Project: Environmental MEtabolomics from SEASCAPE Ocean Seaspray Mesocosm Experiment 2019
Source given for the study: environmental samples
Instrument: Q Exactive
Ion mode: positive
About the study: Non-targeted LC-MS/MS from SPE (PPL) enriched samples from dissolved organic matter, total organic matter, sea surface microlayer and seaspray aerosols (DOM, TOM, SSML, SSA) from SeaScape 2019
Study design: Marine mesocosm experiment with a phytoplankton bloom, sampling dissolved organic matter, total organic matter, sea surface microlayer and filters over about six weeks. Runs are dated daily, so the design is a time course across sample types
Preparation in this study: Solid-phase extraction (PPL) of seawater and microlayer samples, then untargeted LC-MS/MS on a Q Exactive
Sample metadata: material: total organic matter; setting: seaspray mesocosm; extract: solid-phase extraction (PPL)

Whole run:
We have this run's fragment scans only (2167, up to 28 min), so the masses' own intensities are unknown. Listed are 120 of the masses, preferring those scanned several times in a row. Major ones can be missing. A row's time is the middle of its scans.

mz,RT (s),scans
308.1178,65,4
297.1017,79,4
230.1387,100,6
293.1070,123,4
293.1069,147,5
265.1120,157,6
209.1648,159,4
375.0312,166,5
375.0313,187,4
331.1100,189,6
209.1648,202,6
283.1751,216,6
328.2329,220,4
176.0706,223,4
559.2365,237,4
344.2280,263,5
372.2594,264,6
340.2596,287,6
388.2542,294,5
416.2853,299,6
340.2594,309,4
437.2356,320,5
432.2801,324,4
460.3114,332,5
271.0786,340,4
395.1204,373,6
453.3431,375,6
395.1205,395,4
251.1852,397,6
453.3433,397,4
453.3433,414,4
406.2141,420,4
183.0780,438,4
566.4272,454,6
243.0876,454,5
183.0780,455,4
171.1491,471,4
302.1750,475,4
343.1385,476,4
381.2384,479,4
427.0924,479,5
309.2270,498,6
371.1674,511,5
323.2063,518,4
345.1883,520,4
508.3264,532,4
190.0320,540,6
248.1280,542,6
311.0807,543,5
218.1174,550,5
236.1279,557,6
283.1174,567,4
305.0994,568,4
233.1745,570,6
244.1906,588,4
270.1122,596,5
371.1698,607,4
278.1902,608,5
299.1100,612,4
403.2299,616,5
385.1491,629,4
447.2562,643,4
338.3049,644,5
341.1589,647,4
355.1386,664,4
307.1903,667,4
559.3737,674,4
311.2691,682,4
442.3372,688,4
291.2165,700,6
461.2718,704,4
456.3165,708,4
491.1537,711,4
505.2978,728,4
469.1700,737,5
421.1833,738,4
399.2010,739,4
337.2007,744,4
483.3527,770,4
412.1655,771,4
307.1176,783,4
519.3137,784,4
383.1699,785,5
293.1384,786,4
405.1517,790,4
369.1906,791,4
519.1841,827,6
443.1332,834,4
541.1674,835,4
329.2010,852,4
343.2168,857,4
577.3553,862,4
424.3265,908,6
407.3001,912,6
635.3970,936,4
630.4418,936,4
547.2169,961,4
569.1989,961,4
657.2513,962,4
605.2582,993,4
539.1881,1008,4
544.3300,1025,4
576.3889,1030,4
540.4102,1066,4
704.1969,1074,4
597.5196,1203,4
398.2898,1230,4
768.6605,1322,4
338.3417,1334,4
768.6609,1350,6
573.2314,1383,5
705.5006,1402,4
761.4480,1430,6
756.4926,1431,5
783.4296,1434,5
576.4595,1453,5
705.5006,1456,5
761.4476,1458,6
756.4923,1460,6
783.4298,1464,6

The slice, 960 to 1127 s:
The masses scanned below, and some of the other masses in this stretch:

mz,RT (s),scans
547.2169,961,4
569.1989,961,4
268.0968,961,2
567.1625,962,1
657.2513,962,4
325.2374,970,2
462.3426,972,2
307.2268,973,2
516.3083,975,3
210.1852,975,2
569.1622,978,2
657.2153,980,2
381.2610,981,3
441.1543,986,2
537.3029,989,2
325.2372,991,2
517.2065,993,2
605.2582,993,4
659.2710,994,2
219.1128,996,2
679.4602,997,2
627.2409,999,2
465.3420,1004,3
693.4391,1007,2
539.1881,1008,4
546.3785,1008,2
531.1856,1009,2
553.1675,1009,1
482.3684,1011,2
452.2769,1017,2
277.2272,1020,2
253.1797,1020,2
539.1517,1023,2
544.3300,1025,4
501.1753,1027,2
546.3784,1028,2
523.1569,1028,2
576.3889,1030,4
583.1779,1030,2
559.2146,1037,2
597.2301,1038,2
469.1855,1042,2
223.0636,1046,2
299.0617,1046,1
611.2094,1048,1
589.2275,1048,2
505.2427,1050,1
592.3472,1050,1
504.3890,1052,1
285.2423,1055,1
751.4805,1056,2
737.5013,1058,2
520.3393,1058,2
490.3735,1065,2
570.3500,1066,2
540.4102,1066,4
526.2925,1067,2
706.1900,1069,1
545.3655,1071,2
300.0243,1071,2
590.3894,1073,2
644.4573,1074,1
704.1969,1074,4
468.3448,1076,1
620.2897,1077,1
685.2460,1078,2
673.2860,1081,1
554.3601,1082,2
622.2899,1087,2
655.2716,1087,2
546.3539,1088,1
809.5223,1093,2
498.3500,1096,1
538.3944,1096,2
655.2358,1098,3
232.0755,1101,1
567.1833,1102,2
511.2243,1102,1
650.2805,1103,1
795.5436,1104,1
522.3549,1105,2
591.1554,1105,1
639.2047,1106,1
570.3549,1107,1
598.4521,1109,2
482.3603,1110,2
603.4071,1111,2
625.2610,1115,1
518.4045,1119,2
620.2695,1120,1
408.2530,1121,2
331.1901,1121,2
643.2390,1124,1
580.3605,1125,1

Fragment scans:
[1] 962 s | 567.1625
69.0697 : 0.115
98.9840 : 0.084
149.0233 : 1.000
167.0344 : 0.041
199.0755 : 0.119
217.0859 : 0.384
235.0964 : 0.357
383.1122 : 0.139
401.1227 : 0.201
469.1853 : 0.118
Ion formula probably C28H32KO10+. This ion alone may not settle the call.

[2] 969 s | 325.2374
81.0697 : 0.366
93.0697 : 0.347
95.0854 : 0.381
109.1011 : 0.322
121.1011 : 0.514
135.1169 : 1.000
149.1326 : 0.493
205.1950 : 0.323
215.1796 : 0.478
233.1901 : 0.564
Probably MG 16:3, C19H32O4, as [M+H]+.

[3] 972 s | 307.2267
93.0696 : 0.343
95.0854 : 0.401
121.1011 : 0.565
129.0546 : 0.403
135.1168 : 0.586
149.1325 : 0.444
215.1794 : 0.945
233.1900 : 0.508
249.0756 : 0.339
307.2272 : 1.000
Elutes with scan 2, and together they fit one molecule, C19H32O4, as [M+H]+ there and [M+H-H2O]+ here. So this ion is probably C19H31O3+.

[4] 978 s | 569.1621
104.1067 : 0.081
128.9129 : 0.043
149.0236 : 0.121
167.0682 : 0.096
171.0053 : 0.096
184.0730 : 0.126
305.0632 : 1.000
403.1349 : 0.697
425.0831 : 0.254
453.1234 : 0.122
Likely formula C27H30O12 ([M+Na]+, ion C27H30NaO12+).

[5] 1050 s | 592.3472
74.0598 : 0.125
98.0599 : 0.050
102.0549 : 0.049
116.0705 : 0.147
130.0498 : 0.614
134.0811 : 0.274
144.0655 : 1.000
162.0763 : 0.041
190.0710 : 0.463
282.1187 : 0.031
Tentative formulas, best first: C32H50NO9+, score 0.82. Low-mass fragments fit 144.0655 C6H10NO3+, 134.0811 C5H12NO3+, 130.0498 C5H8NO3+, 116.0705 C5H10NO2+, 74.0598 C3H8NO+.

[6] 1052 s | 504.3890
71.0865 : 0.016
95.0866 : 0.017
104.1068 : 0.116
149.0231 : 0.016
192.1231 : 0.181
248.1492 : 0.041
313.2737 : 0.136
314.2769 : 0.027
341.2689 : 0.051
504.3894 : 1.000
Tentative formulas, best first: C27H54NO7+, score 0.78. Low-mass fragments fit 104.1068 C5H14NO+.

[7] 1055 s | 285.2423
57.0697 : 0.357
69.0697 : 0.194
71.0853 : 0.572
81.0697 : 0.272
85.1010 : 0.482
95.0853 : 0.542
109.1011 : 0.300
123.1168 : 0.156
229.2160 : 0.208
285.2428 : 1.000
Likely formula C17H34O4 ([M+H-H2O]+, ion C17H33O3+).

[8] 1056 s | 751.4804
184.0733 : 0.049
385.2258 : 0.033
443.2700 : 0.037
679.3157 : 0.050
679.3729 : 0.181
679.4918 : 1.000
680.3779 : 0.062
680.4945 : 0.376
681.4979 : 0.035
Ion formula probably C36H72NaO14+. This ion alone may not settle the call.

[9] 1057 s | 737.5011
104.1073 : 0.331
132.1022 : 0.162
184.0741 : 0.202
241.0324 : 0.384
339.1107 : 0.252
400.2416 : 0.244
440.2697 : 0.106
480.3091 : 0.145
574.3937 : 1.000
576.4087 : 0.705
Ion formula probably C36H74NaO13+. This ion alone may not settle the call.

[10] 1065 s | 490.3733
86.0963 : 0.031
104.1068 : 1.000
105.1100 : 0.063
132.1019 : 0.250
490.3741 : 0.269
[M+H]+ of C26H51NO7; probably LDGCC 16:0, CCCCCCCCCCCCCCCC(=O)OCC(O)COC(OCC[N+](C)(C)C)C(=O)[O-] or a near isomer.

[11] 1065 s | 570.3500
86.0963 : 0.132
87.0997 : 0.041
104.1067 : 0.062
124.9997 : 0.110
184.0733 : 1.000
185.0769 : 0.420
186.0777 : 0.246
Low-mass fragments fit 104.1067 C5H14NO+, 86.0963 C5H12N+.

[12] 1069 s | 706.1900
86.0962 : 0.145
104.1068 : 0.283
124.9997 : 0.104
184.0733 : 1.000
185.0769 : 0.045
Low-mass fragments fit 104.1068 C5H14NO+, 86.0962 C5H12N+.

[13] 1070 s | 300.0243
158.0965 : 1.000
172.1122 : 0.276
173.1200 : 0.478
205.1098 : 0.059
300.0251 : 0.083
Not annotated.

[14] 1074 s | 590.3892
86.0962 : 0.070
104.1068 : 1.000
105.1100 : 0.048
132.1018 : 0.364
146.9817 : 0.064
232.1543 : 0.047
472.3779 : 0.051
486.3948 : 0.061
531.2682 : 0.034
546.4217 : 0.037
Low-mass fragments fit 132.1018 C6H14NO2+, 104.1068 C5H14NO+, 86.0962 C5H12N+.

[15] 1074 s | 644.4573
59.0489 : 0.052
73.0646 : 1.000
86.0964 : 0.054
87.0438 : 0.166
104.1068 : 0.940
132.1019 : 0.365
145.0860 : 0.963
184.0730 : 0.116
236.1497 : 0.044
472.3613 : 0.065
Ion formula probably C31H66NO12+.

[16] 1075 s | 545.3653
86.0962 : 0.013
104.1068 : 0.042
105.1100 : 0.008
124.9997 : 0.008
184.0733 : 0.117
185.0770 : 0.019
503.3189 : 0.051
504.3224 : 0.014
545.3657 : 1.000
Precursor loses C3H6 to 503.3189. Low-mass fragments fit 104.1068 C5H14NO+, 86.0962 C5H12N+.

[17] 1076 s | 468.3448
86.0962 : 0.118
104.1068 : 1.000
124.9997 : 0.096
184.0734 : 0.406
Probably LPC O-15:0, C23H50NO6P, as [M+H]+.

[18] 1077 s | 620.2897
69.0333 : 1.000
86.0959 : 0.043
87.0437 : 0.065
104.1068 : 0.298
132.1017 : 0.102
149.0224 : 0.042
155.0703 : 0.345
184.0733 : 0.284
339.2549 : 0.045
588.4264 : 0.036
Ion formula probably C28H46NO14+.

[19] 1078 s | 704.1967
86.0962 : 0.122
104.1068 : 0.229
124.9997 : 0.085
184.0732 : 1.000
Tentative formulas, best first: C34H35NNaO14+, score 0.09. Low-mass fragments fit 104.1068 C5H14NO+, 86.0962 C5H12N+.

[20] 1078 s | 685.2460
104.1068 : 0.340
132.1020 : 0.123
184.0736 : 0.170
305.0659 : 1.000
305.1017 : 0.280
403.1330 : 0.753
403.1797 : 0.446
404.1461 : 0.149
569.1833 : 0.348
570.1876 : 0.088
Ion formula probably C33H42NaO14+.

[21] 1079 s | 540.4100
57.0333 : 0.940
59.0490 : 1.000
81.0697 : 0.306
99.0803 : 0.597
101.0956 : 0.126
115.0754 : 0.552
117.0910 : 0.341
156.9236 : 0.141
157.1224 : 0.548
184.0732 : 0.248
Likely formula C27H54O9 ([M+NH4]+, ion C27H58NO9+).
Structure candidates for C27H54O9 [M+NH4]+, most likely first: 19% C=CCOCC(C)OCC(C)OCC(C)OCC(C)OCC(C)OCC(C)OCC(C)OCC(C)O (in silico); 3% C=CCOC(C)COC(C)COC(C)COC(C)COC(C)COC(C)COC(C)COC(C)CO (in silico); 78% something else

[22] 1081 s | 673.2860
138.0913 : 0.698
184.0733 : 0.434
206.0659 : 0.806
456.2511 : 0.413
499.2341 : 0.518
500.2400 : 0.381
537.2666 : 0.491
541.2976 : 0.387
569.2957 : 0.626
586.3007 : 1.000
Low-mass fragments fit 138.0913 C8H12NO+.

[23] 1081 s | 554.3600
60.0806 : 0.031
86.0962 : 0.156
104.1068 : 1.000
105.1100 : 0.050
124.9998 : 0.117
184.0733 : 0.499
Ion formula probably C30H53NO6P+.

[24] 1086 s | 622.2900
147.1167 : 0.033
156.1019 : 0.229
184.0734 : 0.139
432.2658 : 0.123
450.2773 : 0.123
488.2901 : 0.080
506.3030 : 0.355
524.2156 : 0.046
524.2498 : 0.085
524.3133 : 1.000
Precursor loses H3PO4 to 524.3133. Low-mass fragments fit 156.1019 C8H14NO2+.

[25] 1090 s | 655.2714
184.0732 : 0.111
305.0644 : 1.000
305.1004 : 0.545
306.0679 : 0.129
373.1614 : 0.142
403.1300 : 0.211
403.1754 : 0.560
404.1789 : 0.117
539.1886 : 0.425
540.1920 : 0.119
Ion formula probably C33H44NaO12+.

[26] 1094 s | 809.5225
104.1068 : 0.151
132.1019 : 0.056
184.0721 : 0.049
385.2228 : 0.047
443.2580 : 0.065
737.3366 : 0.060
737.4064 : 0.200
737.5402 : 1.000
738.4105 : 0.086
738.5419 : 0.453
Likely formula C39H78O15 ([M+Na]+, ion C39H78NaO15+). This ion alone may not settle the call.

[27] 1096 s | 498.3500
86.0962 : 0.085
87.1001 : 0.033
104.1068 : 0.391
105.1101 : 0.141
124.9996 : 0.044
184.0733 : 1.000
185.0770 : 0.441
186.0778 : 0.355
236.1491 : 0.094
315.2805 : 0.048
Low-mass fragments fit 104.1068 C5H14NO+, 86.0962 C5H12N+.

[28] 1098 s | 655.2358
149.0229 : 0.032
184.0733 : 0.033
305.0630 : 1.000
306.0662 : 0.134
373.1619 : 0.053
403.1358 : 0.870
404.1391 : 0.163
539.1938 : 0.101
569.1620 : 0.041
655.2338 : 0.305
Ion formula probably C32H40NaO13+.

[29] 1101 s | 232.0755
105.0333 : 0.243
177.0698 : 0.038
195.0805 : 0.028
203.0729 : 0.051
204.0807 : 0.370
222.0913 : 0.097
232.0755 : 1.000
Likely 2-Cyano-3,3-diphenylacrylic acid, N#CC(C(=O)O)=C(c1ccccc1)c1ccccc1 (C16H11NO2, [M+H-H2O]+).
Structure candidates for C16H11NO2 [M+H-H2O]+, most likely first: 80% 2-Cyano-3,3-diphenylacrylic acid, N#CC(C(=O)O)=C(c1ccccc1)c1ccccc1; 20% something else

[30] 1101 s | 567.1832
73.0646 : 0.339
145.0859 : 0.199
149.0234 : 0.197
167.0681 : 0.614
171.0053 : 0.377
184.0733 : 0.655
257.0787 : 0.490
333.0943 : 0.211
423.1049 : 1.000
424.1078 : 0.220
Low-mass fragments fit 145.0859 C7H13O3+, 73.0646 C4H9O+.

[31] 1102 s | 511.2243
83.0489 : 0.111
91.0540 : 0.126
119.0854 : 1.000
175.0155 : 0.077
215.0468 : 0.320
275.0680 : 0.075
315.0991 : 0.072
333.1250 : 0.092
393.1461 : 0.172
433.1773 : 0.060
Ion formula probably C29H36O6P+.
Structure candidates for C29H35O6P [M+H]+, most likely first: 10% CC(C)(c1ccccc1)c1ccc(OP2(=O)OCC(CO)(CO)CO2)c(C(C)(C)c2ccccc2)c1 (in silico); 90% something else

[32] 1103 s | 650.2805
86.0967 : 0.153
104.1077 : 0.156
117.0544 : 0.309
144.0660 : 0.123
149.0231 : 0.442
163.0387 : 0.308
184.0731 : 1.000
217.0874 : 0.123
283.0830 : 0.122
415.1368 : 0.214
Low-mass fragments fit 117.0544 C5H9O3+, 86.0967 C5H12N+.

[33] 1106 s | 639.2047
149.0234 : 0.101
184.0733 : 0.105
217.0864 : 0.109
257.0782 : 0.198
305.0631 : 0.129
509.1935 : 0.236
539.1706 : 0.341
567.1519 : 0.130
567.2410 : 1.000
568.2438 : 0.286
The ion is C31H36NaO13+. This scan alone may not settle the call.

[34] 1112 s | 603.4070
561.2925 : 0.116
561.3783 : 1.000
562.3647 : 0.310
The ion is C30H60NaO10+. This ion alone may not settle the call.

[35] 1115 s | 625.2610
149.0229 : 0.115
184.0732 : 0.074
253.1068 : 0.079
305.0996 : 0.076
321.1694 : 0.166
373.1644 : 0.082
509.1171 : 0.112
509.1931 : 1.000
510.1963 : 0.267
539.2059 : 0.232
Ion formula probably C32H42NaO11+. This scan alone may not settle the call.

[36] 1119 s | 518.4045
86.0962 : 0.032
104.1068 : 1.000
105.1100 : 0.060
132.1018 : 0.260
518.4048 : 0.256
Ion formula probably C28H56NO7+.

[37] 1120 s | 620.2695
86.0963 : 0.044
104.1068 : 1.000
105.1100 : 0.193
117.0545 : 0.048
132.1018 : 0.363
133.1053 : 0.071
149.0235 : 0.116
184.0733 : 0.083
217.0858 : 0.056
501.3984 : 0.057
The ion is C31H42NO12+. This scan alone may not settle the call.

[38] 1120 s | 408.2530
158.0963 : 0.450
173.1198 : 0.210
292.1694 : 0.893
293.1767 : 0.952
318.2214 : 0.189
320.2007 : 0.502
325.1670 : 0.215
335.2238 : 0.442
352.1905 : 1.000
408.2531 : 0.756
Likely formula C26H33NO3 ([M+H]+, ion C26H34NO3+).

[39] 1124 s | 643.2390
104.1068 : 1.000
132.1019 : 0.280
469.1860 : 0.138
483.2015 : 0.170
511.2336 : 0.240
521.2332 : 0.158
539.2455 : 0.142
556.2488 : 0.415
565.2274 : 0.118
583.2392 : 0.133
Likely formula C34H34N4O9 ([M+H]+, ion C34H35N4O9+). This scan alone may not settle the call.

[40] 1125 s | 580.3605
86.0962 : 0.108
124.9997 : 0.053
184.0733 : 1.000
Likely formula C28H54NO9P ([M+H]+, ion C28H55NO9P+). Class: Glycerophospholipids.

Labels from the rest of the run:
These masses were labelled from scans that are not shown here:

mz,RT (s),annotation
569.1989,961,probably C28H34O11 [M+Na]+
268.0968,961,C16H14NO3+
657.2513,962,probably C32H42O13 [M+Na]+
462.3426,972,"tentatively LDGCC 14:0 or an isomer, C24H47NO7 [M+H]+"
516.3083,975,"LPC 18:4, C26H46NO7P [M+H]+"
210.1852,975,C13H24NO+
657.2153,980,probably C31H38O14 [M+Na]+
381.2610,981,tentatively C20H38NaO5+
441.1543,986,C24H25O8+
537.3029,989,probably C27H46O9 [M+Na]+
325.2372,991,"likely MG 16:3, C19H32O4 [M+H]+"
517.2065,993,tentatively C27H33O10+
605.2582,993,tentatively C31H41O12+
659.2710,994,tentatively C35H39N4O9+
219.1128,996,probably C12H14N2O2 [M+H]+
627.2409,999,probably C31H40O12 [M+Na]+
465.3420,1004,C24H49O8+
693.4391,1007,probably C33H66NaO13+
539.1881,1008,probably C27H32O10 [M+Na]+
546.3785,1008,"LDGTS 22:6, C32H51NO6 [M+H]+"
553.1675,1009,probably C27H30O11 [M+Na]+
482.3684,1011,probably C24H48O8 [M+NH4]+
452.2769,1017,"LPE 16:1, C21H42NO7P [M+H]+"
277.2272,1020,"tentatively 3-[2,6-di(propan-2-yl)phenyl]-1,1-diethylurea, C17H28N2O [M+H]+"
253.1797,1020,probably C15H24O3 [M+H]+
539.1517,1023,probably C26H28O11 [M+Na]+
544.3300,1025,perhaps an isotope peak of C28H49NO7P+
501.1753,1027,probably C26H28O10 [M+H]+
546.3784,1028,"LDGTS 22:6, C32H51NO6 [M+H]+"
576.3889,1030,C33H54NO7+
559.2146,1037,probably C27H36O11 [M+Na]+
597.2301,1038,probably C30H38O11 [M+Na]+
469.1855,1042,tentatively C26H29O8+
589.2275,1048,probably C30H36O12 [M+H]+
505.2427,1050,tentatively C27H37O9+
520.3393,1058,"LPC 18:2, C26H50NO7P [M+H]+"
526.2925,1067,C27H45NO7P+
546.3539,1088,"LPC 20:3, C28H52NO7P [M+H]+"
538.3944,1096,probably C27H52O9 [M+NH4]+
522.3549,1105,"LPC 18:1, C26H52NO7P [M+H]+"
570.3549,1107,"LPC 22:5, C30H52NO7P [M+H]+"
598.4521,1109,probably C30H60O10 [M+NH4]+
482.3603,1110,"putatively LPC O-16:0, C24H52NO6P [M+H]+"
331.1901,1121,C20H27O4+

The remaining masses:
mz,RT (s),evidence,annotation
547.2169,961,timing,probably [M+H]+ of the molecule that gives 569.1989 (C28H34O11)
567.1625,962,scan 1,tentatively C28H32KO10+
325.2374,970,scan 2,"likely MG 16:3, C19H32O4 [M+H]+"
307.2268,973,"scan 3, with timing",probably [M+H-H2O]+ of the molecule that gives 325.2374 (likely MG 16:3)
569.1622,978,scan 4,probably C27H30O12 [M+Na]+
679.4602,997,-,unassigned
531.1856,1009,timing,probably [M+H]+ of the molecule that gives 553.1675 (C27H30O11)
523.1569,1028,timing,probably [M+Na]+ of the molecule that gives 501.1753 (C26H28O10)
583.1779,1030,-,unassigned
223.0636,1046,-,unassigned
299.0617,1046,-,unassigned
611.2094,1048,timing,probably [M+Na]+ of the molecule that gives 589.2275 (C30H36O12)
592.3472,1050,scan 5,unassigned
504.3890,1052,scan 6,unassigned
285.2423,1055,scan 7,probably C17H34O4 [M+H-H2O]+
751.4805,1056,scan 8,tentatively C36H72NaO14+
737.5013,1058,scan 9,tentatively C36H74NaO13+
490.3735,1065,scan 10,"likely LDGCC 16:0 or an isomer, C26H51NO7 [M+H]+"
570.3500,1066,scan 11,unassigned
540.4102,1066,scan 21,probably C27H54O9 [M+NH4]+
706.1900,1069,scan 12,unassigned
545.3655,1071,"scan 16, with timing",probably [M+Na]+ of the molecule that gives 540.4102 (C27H54O9)
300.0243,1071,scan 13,unassigned
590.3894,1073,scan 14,unassigned
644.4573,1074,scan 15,tentatively C31H66NO12+
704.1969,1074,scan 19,unassigned
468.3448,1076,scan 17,"likely LPC O-15:0, C23H50NO6P [M+H]+"
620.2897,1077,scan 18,tentatively C28H46NO14+
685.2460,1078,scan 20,tentatively C33H42NaO14+
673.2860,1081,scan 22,unassigned
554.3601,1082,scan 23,tentatively C30H53NO6P+
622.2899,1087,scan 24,unassigned
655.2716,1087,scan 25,tentatively C33H44NaO12+
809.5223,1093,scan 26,probably C39H78O15 [M+Na]+
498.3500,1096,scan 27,unassigned
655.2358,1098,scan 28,tentatively C32H40NaO13+
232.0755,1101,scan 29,"likely 2-Cyano-3,3-diphenylacrylic acid, C16H11NO2 [M+H-H2O]+"
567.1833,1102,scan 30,unassigned
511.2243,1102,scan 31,tentatively C29H36O6P+
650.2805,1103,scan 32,unassigned
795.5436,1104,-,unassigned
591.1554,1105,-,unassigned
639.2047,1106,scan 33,probably C31H36NaO13+
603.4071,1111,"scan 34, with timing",probably [M+Na]+ of the molecule that gives 598.4521 (C30H60O10)
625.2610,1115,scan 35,tentatively C32H42NaO11+
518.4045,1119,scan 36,tentatively C28H56NO7+
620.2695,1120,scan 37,probably C31H42NO12+
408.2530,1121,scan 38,probably C26H33NO3 [M+H]+
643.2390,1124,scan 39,probably C34H34N4O9 [M+H]+
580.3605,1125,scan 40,probably C28H54NO9P [M+H]+

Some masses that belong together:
- At 961 s, 2 masses probably come from one molecule, C28H34O11: 569.1989 [M+Na]+ and 547.2169 [M+H]+.
- At 970 s, 2 masses probably come from one molecule, likely MG 16:3 (C19H32O4): 325.2374 [M+H]+ and 307.2268 [M+H-H2O]+.
- At 1009 s, 2 masses probably come from one molecule, C27H30O11: 553.1675 [M+Na]+ and 531.1856 [M+H]+.
- At 1027 s, 2 masses probably come from one molecule, C26H28O10: 501.1753 [M+H]+ and 523.1569 [M+Na]+.
- At 1048 s, 2 masses probably come from one molecule, C30H36O12: 589.2275 [M+H]+ and 611.2094 [M+Na]+.
- At 1066 s, 2 masses probably come from one molecule, C27H54O9: 540.4102 [M+NH4]+ and 545.3655 [M+Na]+.
- At 1109 s, 2 masses probably come from one molecule, C30H60O10: 598.4521 [M+NH4]+ and 603.4071 [M+Na]+.